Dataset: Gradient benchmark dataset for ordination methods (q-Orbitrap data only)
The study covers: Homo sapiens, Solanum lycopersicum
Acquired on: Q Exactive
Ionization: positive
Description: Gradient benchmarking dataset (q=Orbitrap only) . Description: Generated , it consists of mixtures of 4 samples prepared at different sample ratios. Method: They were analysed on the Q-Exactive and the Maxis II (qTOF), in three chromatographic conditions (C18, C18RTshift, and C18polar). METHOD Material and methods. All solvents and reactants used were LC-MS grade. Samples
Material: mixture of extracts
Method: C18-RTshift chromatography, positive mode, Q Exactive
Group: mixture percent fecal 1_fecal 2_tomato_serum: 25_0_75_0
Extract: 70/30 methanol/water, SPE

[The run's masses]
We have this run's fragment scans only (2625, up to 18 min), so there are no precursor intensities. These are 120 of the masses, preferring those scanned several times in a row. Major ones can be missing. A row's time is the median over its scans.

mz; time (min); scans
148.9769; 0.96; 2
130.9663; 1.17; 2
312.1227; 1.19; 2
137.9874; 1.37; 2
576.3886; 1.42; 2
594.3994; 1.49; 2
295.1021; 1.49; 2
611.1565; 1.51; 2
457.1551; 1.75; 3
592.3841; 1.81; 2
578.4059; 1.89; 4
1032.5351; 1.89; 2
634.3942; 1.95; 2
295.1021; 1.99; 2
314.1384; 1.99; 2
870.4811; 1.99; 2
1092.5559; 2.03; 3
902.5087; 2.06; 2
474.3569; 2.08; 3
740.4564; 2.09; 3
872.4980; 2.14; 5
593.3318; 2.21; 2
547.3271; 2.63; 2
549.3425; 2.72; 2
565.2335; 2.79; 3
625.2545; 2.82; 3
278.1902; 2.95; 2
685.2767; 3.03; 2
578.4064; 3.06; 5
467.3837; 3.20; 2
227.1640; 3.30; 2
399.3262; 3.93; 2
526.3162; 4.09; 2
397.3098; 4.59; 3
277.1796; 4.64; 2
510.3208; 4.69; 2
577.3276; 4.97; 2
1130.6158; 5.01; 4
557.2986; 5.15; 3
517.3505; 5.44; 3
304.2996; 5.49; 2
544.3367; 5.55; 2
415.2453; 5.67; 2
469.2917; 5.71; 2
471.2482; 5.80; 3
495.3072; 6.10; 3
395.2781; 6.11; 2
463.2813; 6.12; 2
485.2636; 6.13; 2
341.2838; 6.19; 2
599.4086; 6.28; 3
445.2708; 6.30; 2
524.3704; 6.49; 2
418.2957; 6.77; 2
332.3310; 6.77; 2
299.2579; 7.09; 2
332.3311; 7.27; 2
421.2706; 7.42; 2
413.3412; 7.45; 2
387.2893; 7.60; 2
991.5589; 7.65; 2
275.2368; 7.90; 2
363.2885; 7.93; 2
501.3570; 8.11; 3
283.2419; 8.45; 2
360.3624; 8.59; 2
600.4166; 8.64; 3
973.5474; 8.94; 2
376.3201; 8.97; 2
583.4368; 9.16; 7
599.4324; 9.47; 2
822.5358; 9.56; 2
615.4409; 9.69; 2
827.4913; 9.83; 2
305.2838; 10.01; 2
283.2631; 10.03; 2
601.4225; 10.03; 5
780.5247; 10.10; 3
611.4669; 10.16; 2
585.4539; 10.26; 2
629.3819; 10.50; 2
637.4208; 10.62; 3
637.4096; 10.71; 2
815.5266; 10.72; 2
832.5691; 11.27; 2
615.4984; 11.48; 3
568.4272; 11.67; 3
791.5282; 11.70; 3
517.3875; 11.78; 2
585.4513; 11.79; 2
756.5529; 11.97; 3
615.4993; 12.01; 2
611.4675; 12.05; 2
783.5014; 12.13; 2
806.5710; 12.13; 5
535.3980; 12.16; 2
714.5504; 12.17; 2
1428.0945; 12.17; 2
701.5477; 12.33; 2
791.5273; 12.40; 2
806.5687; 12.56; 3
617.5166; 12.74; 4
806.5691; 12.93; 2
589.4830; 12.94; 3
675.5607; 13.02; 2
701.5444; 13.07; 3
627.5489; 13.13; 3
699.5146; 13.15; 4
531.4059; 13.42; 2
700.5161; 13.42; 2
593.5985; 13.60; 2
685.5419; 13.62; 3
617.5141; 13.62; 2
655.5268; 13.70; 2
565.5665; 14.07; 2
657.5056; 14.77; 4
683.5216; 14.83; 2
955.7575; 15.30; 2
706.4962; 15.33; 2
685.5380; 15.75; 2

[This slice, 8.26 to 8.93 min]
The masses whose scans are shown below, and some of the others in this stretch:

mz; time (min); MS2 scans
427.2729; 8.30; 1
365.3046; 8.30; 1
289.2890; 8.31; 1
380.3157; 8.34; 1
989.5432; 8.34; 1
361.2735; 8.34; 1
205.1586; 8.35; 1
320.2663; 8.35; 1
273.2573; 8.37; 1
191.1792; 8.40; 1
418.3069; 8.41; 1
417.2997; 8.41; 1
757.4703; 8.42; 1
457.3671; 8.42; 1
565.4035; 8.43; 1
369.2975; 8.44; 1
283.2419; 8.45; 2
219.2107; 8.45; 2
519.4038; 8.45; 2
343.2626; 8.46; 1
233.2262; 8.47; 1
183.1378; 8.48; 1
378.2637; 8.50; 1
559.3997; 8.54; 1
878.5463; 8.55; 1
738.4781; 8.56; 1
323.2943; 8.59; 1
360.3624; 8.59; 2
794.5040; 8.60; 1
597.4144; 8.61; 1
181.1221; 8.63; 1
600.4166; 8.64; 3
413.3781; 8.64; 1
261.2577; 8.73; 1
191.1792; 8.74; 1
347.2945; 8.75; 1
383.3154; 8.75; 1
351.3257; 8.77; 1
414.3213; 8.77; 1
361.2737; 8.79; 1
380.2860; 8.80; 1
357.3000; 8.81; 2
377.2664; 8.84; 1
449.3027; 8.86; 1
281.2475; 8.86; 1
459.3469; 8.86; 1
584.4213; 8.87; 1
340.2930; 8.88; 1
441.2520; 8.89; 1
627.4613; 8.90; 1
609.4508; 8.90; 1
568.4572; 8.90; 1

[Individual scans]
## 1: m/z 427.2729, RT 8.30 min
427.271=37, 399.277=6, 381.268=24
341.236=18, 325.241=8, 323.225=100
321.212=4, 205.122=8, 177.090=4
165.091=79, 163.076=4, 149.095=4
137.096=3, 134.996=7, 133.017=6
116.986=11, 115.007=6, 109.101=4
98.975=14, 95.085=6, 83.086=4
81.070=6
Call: Losses from the precursor: CH2O2 to 381.268. By mass alone: 165.091 C10H13O2+, 95.085 C7H11+, 81.070 C6H9+. Formula candidates: C21H39N4O3S+ 0.13.

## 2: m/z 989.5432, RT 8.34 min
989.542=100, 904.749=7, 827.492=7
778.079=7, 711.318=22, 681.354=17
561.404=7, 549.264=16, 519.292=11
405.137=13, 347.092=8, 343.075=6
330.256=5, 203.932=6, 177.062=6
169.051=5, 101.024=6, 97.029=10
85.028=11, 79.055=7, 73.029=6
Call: Losses from the precursor: C6H10O5 to 827.492. By mass alone: 101.024 C4H5O3+, 97.029 C5H5O2+, 85.028 C4H5O2+, 79.055 C6H7+, 73.029 C3H5O2+.

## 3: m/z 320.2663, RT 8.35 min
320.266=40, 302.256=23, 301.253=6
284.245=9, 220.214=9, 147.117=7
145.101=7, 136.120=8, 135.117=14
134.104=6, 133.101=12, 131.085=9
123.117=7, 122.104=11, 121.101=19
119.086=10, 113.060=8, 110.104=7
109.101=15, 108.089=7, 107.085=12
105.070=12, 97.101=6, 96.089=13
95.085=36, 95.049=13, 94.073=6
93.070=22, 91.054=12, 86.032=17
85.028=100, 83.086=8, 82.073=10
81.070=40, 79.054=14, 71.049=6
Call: Losses from the precursor: H2O to 302.256. By mass alone: 119.086 C9H11+, 113.060 C6H9O2+, 109.101 C8H13+, 107.085 C8H11+, 105.070 C8H9+, 97.101 C7H13+, 95.085 C7H11+, 95.049 C6H7O+, 93.070 C7H9+, 91.054 C7H7+, 85.028 C4H5O2+, 83.086 C6H11+, 81.070 C6H9+, 79.054 C6H7+, 71.049 C4H7O+.

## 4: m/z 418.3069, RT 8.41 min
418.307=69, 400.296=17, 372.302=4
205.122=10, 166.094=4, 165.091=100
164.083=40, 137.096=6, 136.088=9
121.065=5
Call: Losses from the precursor: H2O to 400.296. Formula candidates: C24H40N3O3+ 0.87. Top candidate: [M+H]+ of C24H39N3O3. Assuming C24H40N3O3+: assigned ions: 400.296 C24H38N3O2+, 372.302 C23H38N3O+, 205.122 C13H17O2+, 165.091 C10H13O2+, 137.096 C9H13O+, 121.065 C8H9O+.

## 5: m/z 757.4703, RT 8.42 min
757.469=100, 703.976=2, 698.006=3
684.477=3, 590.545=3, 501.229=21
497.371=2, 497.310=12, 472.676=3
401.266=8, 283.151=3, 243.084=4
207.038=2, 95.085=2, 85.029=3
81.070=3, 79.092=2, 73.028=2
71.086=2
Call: By mass alone: 95.085 C7H11+, 85.029 C4H5O2+, 81.070 C6H9+, 73.028 C3H5O2+, 71.086 C5H11+.

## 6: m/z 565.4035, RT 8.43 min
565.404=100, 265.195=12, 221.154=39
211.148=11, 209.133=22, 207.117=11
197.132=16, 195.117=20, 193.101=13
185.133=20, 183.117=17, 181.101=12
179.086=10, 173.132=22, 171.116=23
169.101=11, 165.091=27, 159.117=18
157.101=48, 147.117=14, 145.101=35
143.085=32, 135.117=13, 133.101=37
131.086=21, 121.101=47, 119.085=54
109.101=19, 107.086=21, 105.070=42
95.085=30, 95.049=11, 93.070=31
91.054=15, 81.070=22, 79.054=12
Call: Tentatively CC(C#CC1=C(C)CC(O)CC1(C)C)=CC=CC(C)=CC=CC=C(C)C=CC=C(C)C#CC1C(C)=CC(O)CC1(C)C or a related isomer (C40H52O2, [M+H]+). Estimated probability 0.51. Class: Prenol lipids.
Candidates, with the chance of each:
violaxanthin, CC(C=CC=C(C)C=CC12OC1(C)CC(O)CC2(C)C)=CC=CC=C(C)C=CC=C(C)C=CC12OC1(C)CC(O)CC2(C)C as [M+H-2H2O]+, p=5%
CC(C#CC1=C(C)CC(O)CC1(C)C)=CC=CC(C)=CC=CC=C(C)C=CC=C(C)C#CC1C(C)=CC(O)CC1(C)C as [M+H]+, p=5%
none of these, p=90%
Peak assignments:
79.054 = C6H7+
81.070 = C6H9+
91.054 = C7H7+
93.070 = C7H9+
95.049 = C6H7O+
95.085 = C7H11+
105.070 = C8H9+
107.086 = C8H11+
109.101 = C8H13+
119.085 = C9H11+
131.086 = C10H11+
143.085 = C11H11+
145.101 = C11H13+
157.101 = C12H13+
159.117 = C12H15+
165.091 = C10H13O2+
169.101 = C13H13+
171.116 = C13H15+
173.132 = C13H17+
179.086 = C14H11+
181.101 = C14H13+
183.117 = C14H15+
185.133 = C14H17+
193.101 = C15H13+
195.117 = C15H15+
197.132 = C15H17+
207.117 = C16H15+
209.133 = C16H17+
211.148 = C16H19+
221.154 = C14H21O2+
265.195 = C20H25+
565.404 = precursor

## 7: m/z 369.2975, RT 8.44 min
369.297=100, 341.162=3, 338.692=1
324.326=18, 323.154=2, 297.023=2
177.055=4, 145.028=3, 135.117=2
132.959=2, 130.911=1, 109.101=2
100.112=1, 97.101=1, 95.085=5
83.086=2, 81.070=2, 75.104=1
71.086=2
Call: By mass alone: 109.101 C8H13+, 100.112 C6H14N+, 97.101 C7H13+, 95.085 C7H11+, 83.086 C6H11+, 81.070 C6H9+, 71.086 C5H11+.

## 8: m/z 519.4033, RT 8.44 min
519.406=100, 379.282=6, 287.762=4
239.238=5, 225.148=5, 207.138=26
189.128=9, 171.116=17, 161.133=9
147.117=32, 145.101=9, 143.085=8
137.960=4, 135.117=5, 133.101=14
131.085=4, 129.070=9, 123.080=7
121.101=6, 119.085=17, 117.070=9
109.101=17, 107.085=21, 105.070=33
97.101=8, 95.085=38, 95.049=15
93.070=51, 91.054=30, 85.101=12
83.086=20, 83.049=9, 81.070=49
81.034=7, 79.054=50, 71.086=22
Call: Best ion formula, uncertain: C32H55O5+. Estimated probability 0.85.
Peak assignments:
71.086 = C5H11+
79.054 = C6H7+
81.034 = C5H5O+
81.070 = C6H9+
83.049 = C5H7O+
83.086 = C6H11+
85.101 = C6H13+
91.054 = C7H7+
93.070 = C7H9+
95.049 = C6H7O+
95.085 = C7H11+
97.101 = C7H13+
105.070 = C8H9+
107.085 = C8H11+
109.101 = C8H13+
117.070 = C9H9+
119.085 = C9H11+
123.080 = C8H11O+
129.070 = C10H9+
131.085 = C10H11+
143.085 = C11H11+
145.101 = C11H13+
161.133 = C12H17+
171.116 = C13H15+
189.128 = C13H17O+
207.138 = C13H19O2+
225.148 = C13H21O3+
519.406 = precursor

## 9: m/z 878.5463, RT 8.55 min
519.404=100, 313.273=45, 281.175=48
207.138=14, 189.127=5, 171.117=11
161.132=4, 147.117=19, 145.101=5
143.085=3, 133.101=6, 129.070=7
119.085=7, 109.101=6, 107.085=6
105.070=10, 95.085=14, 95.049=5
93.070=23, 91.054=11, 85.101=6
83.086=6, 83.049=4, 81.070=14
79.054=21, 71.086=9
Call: Likely formula C44H76O16 ([M+NH4]+, ion C44H80NO16+). Estimated probability 0.77.
Peak assignments:
71.086 = C5H11+
79.054 = C6H7+
81.070 = C6H9+
83.049 = C5H7O+
83.086 = C6H11+
85.101 = C6H13+
91.054 = C7H7+
93.070 = C7H9+
95.049 = C6H7O+
95.085 = C7H11+
105.070 = C8H9+
107.085 = C8H11+
109.101 = C8H13+
119.085 = C9H11+
129.070 = C10H9+
145.101 = C11H13+
161.132 = C12H17+
171.117 = C13H15+
189.127 = C13H17O+
207.138 = C13H19O2+
281.175 = C16H25O4+
313.273 = C19H37O3+
519.404 = C32H55O5+

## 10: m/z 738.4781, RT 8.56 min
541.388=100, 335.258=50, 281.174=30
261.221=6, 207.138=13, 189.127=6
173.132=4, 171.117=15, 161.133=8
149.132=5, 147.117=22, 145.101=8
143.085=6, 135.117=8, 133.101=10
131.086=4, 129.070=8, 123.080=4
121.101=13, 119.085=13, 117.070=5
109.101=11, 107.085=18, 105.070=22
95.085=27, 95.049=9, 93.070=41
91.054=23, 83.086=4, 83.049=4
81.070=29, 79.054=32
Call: Likely formula C40H64O11 ([M+NH4]+, ion C40H68NO11+). This ion alone may not settle the call. Estimated probability 0.72.
Peak assignments:
79.054 = C6H7+
81.070 = C6H9+
83.049 = C5H7O+
83.086 = C6H11+
91.054 = C7H7+
93.070 = C7H9+
95.049 = C6H7O+
95.085 = C7H11+
105.070 = C8H9+
107.085 = C8H11+
109.101 = C8H13+
117.070 = C9H9+
119.085 = C9H11+
129.070 = C10H9+
143.085 = C11H11+
145.101 = C11H13+
149.132 = C11H17+
161.133 = C12H17+
171.117 = C13H15+
189.127 = C13H17O+
207.138 = C13H19O2+
261.221 = C18H29O+
281.174 = C16H25O4+
335.258 = C21H35O3+
541.388 = C34H53O5+

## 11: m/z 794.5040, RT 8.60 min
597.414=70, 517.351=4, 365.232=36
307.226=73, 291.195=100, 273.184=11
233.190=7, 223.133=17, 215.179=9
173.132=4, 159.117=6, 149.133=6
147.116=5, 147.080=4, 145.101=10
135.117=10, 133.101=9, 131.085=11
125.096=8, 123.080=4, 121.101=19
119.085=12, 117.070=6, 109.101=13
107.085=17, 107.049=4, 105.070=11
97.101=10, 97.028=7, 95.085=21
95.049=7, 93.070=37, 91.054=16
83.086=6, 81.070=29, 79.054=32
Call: Likely formula C43H68O12 ([M+NH4]+, ion C43H72NO12+). Estimated probability 0.90.
Peak assignments:
79.054 = C6H7+
81.070 = C6H9+
83.086 = C6H11+
91.054 = C7H7+
93.070 = C7H9+
95.049 = C6H7O+
95.085 = C7H11+
97.028 = C5H5O2+
97.101 = C7H13+
105.070 = C8H9+
107.085 = C8H11+
109.101 = C8H13+
117.070 = C9H9+
119.085 = C9H11+
125.096 = C8H13O+
131.085 = C10H11+
145.101 = C11H13+
149.133 = C11H17+
159.117 = C12H15+
215.179 = C16H23+
223.133 = C13H19O3+
233.190 = C16H25O+
273.184 = C18H25O2+
291.195 = C18H27O3+
307.226 = C19H31O3+
365.232 = C21H33O5+
597.414 = C37H57O6+

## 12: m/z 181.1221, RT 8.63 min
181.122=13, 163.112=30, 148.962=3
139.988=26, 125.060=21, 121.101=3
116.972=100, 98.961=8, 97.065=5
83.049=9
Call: Best ion formula, uncertain: C11H17O2+. The call may need more than this one scan. Some main peaks are unassigned, so the spectrum may be mixed.

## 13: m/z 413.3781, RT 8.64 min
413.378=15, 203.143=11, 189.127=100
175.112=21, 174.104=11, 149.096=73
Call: [M+H-H2O]+ of C29H50O2; probably alpha-Tocopherol, Cc1c(C)c2c(c(C)c1O)CCC(C)(CCCC(C)CCCC(C)CCCC(C)C)O2 or a near isomer. Estimated probability 0.79. Class: Prenol lipids.
Candidates, with the chance of each:
alpha-Tocopherol, Cc1c(C)c2c(c(C)c1O)CCC(C)(CCCC(C)CCCC(C)CCCC(C)C)O2 as [M+H-H2O]+, p=33%
2,5,7,8-tetramethyl-2-(4,8,12-trimethyltridecyl)chromene, Cc1cc(C)c2c(c1C)OC(C)(CCCC(C)CCCC(C)CCCC(C)C)C=C2 as [M+H]+ (in silico), p=4%
2-hexadecyl-2,5,7,8-tetramethyl-3,4-dihydrochromen-6-ol, CCCCCCCCCCCCCCCCC1(C)CCc2c(C)c(O)c(C)c(C)c2O1 as [M+H-H2O]+, p=3%
Cc1cc(C)c2c(c1C)OC(C)(CCCC(C)CCCC(C)CCCC(C)C)C(O)C2 as [M+H-H2O]+, p=3%
Cc1c(C)c2c(c(C)c1O)CC(C)(CCCC(C)CCCC(C)CCCC(C)C)OC2 as [M+H-H2O]+, p=3%
none of these, p=54%
Peak assignments:
149.096 = C10H13O+
174.104 = C12H14O+•
175.112 = C12H15O+
189.127 = C13H17O+
203.143 = C14H19O+
413.378 = precursor

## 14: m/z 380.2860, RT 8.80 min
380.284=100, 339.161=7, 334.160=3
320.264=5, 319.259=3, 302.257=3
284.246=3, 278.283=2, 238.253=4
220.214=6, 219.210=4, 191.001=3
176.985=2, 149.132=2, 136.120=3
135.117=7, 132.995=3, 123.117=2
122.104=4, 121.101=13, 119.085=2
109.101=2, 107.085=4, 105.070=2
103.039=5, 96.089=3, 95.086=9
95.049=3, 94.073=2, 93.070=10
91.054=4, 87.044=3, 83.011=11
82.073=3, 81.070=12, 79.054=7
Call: Losses from the precursor: C2H4O2 to 320.264. By mass alone: 149.132 C11H17+, 119.085 C9H11+, 109.101 C8H13+, 107.085 C8H11+, 105.070 C8H9+, 103.039 C4H7O3+, 95.086 C7H11+, 95.049 C6H7O+, 93.070 C7H9+, 91.054 C7H7+, 87.044 C4H7O2+, 81.070 C6H9+, 79.054 C6H7+. Possible markers: 91.054 (benzyl or tropylium).

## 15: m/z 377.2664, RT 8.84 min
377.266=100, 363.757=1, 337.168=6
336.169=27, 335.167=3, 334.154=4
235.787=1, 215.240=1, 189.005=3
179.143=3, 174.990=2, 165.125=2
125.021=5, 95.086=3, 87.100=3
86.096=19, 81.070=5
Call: By mass alone: 95.086 C7H11+, 86.096 C5H12N+, 81.070 C6H9+. Possible markers: 86.096 (leucine or isoleucine immonium).

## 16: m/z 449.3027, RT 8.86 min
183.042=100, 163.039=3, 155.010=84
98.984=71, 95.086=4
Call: Formula candidates: C23H46O6P+ 0.74. Top candidate: [M+H]+ of C23H45O6P. Assuming C23H46O6P+: peaks explained: 183.042 C5H12O5P+, 155.010 C3H8O5P+, 98.984 H4O4P+.

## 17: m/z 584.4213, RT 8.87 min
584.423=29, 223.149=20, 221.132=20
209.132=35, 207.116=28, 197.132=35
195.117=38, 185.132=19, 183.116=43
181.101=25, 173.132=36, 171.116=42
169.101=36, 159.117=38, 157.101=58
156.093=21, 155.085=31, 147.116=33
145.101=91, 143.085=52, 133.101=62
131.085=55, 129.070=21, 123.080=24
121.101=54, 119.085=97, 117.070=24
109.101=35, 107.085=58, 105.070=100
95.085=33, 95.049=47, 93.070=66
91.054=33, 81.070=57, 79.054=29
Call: By mass alone: 173.132 C13H17+, 171.116 C13H15+, 169.101 C13H13+, 159.117 C12H15+, 157.101 C12H13+, 155.085 C12H11+, 145.101 C11H13+, 143.085 C11H11+, 131.085 C10H11+, 129.070 C10H9+, 123.080 C8H11O+, 119.085 C9H11+, 117.070 C9H9+, 109.101 C8H13+, 107.085 C8H11+, 105.070 C8H9+, 95.085 C7H11+, 95.049 C6H7O+, 93.070 C7H9+, 91.054 C7H7+, 81.070 C6H9+, 79.054 C6H7+. Possible markers: 91.054 (benzyl or tropylium). Formula candidates: C38H54N3O2+ 0.25.

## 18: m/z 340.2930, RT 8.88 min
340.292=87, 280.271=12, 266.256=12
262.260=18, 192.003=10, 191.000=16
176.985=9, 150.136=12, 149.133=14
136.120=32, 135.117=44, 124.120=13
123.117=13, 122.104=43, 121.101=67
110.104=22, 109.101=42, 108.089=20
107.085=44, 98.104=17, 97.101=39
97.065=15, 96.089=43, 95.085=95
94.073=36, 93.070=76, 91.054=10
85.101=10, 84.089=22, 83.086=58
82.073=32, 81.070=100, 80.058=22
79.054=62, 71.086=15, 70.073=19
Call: Likely the lipid MG 18:1 (C21H40O4, [M+H-H2O]+). What was isolated is the M+1 isotope of that ion. Estimated probability 0.87.

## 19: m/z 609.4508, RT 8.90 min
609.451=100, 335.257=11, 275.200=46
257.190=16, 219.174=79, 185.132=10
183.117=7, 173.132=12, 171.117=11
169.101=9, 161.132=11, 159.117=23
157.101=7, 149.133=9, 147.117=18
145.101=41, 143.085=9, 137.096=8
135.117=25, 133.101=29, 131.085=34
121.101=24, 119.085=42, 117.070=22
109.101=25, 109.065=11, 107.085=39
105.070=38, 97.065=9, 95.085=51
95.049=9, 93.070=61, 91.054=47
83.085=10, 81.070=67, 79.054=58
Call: Best ion formula, uncertain: C39H61O5+. Estimated probability 0.67.
Peak assignments:
79.054 = C6H7+
81.070 = C6H9+
83.085 = C6H11+
91.054 = C7H7+
93.070 = C7H9+
95.049 = C6H7O+
95.085 = C7H11+
97.065 = C6H9O+
105.070 = C8H9+
107.085 = C8H11+
109.065 = C7H9O+
109.101 = C8H13+
117.070 = C9H9+
119.085 = C9H11+
131.085 = C10H11+
137.096 = C9H13O+
143.085 = C11H11+
145.101 = C11H13+
149.133 = C11H17+
157.101 = C12H13+
159.117 = C12H15+
161.132 = C12H17+
169.101 = C13H13+
171.117 = C13H15+
173.132 = C13H17+
183.117 = C14H15+
185.132 = C14H17+
219.174 = C15H23O+
257.190 = C18H25O+
275.200 = C18H27O2+
335.257 = C21H35O3+
609.451 = precursor

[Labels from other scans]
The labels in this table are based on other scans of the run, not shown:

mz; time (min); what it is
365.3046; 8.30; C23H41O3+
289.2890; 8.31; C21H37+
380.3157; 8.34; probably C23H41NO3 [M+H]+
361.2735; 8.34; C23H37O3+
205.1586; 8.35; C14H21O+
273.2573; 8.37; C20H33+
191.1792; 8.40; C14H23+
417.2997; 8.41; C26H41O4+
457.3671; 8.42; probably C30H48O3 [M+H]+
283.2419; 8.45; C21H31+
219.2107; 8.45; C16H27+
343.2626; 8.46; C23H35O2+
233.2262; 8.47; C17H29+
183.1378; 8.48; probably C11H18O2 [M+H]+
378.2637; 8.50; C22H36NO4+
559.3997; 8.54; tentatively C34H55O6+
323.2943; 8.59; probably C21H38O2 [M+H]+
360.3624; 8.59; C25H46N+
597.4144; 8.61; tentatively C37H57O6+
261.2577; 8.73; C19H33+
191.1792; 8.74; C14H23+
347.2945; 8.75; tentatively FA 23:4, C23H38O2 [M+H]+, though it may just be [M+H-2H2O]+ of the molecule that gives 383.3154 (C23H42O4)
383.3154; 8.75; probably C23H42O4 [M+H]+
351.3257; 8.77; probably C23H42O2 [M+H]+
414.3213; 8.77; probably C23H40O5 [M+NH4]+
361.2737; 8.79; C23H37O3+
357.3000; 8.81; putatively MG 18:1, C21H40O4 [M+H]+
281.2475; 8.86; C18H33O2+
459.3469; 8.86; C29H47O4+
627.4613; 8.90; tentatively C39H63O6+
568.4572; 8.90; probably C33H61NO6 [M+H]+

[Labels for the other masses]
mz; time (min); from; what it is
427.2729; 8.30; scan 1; unlabelled
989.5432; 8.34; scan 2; unlabelled
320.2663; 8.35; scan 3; unlabelled
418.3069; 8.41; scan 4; unlabelled
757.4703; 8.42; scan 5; unlabelled
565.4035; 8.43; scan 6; tentatively CC(C#CC1=C(C)CC(O)CC1(C)C)=CC=CC(C)=CC=CC=C(C)C=CC=C(C)C#CC1C(C)=CC(O)CC1(C)C or an isomer, C40H52O2 [M+H]+
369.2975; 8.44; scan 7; unlabelled
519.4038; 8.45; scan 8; tentatively C32H55O5+
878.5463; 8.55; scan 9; probably C44H76O16 [M+NH4]+
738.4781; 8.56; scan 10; probably C40H64O11 [M+NH4]+
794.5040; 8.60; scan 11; probably C43H68O12 [M+NH4]+
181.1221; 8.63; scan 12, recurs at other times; tentatively C11H17O2+ (the spectrum may be mixed) (perhaps background, or a peak's tail)
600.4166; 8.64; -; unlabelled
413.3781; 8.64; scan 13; likely alpha-Tocopherol or an isomer, C29H50O2 [M+H-H2O]+
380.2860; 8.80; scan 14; unlabelled
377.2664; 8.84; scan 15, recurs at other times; unlabelled (perhaps background, or a peak's tail)
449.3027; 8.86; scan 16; unlabelled
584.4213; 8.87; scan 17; unlabelled
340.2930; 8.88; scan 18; perhaps an isotope peak of C21H39O3+
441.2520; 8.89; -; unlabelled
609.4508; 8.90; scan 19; tentatively C39H61O5+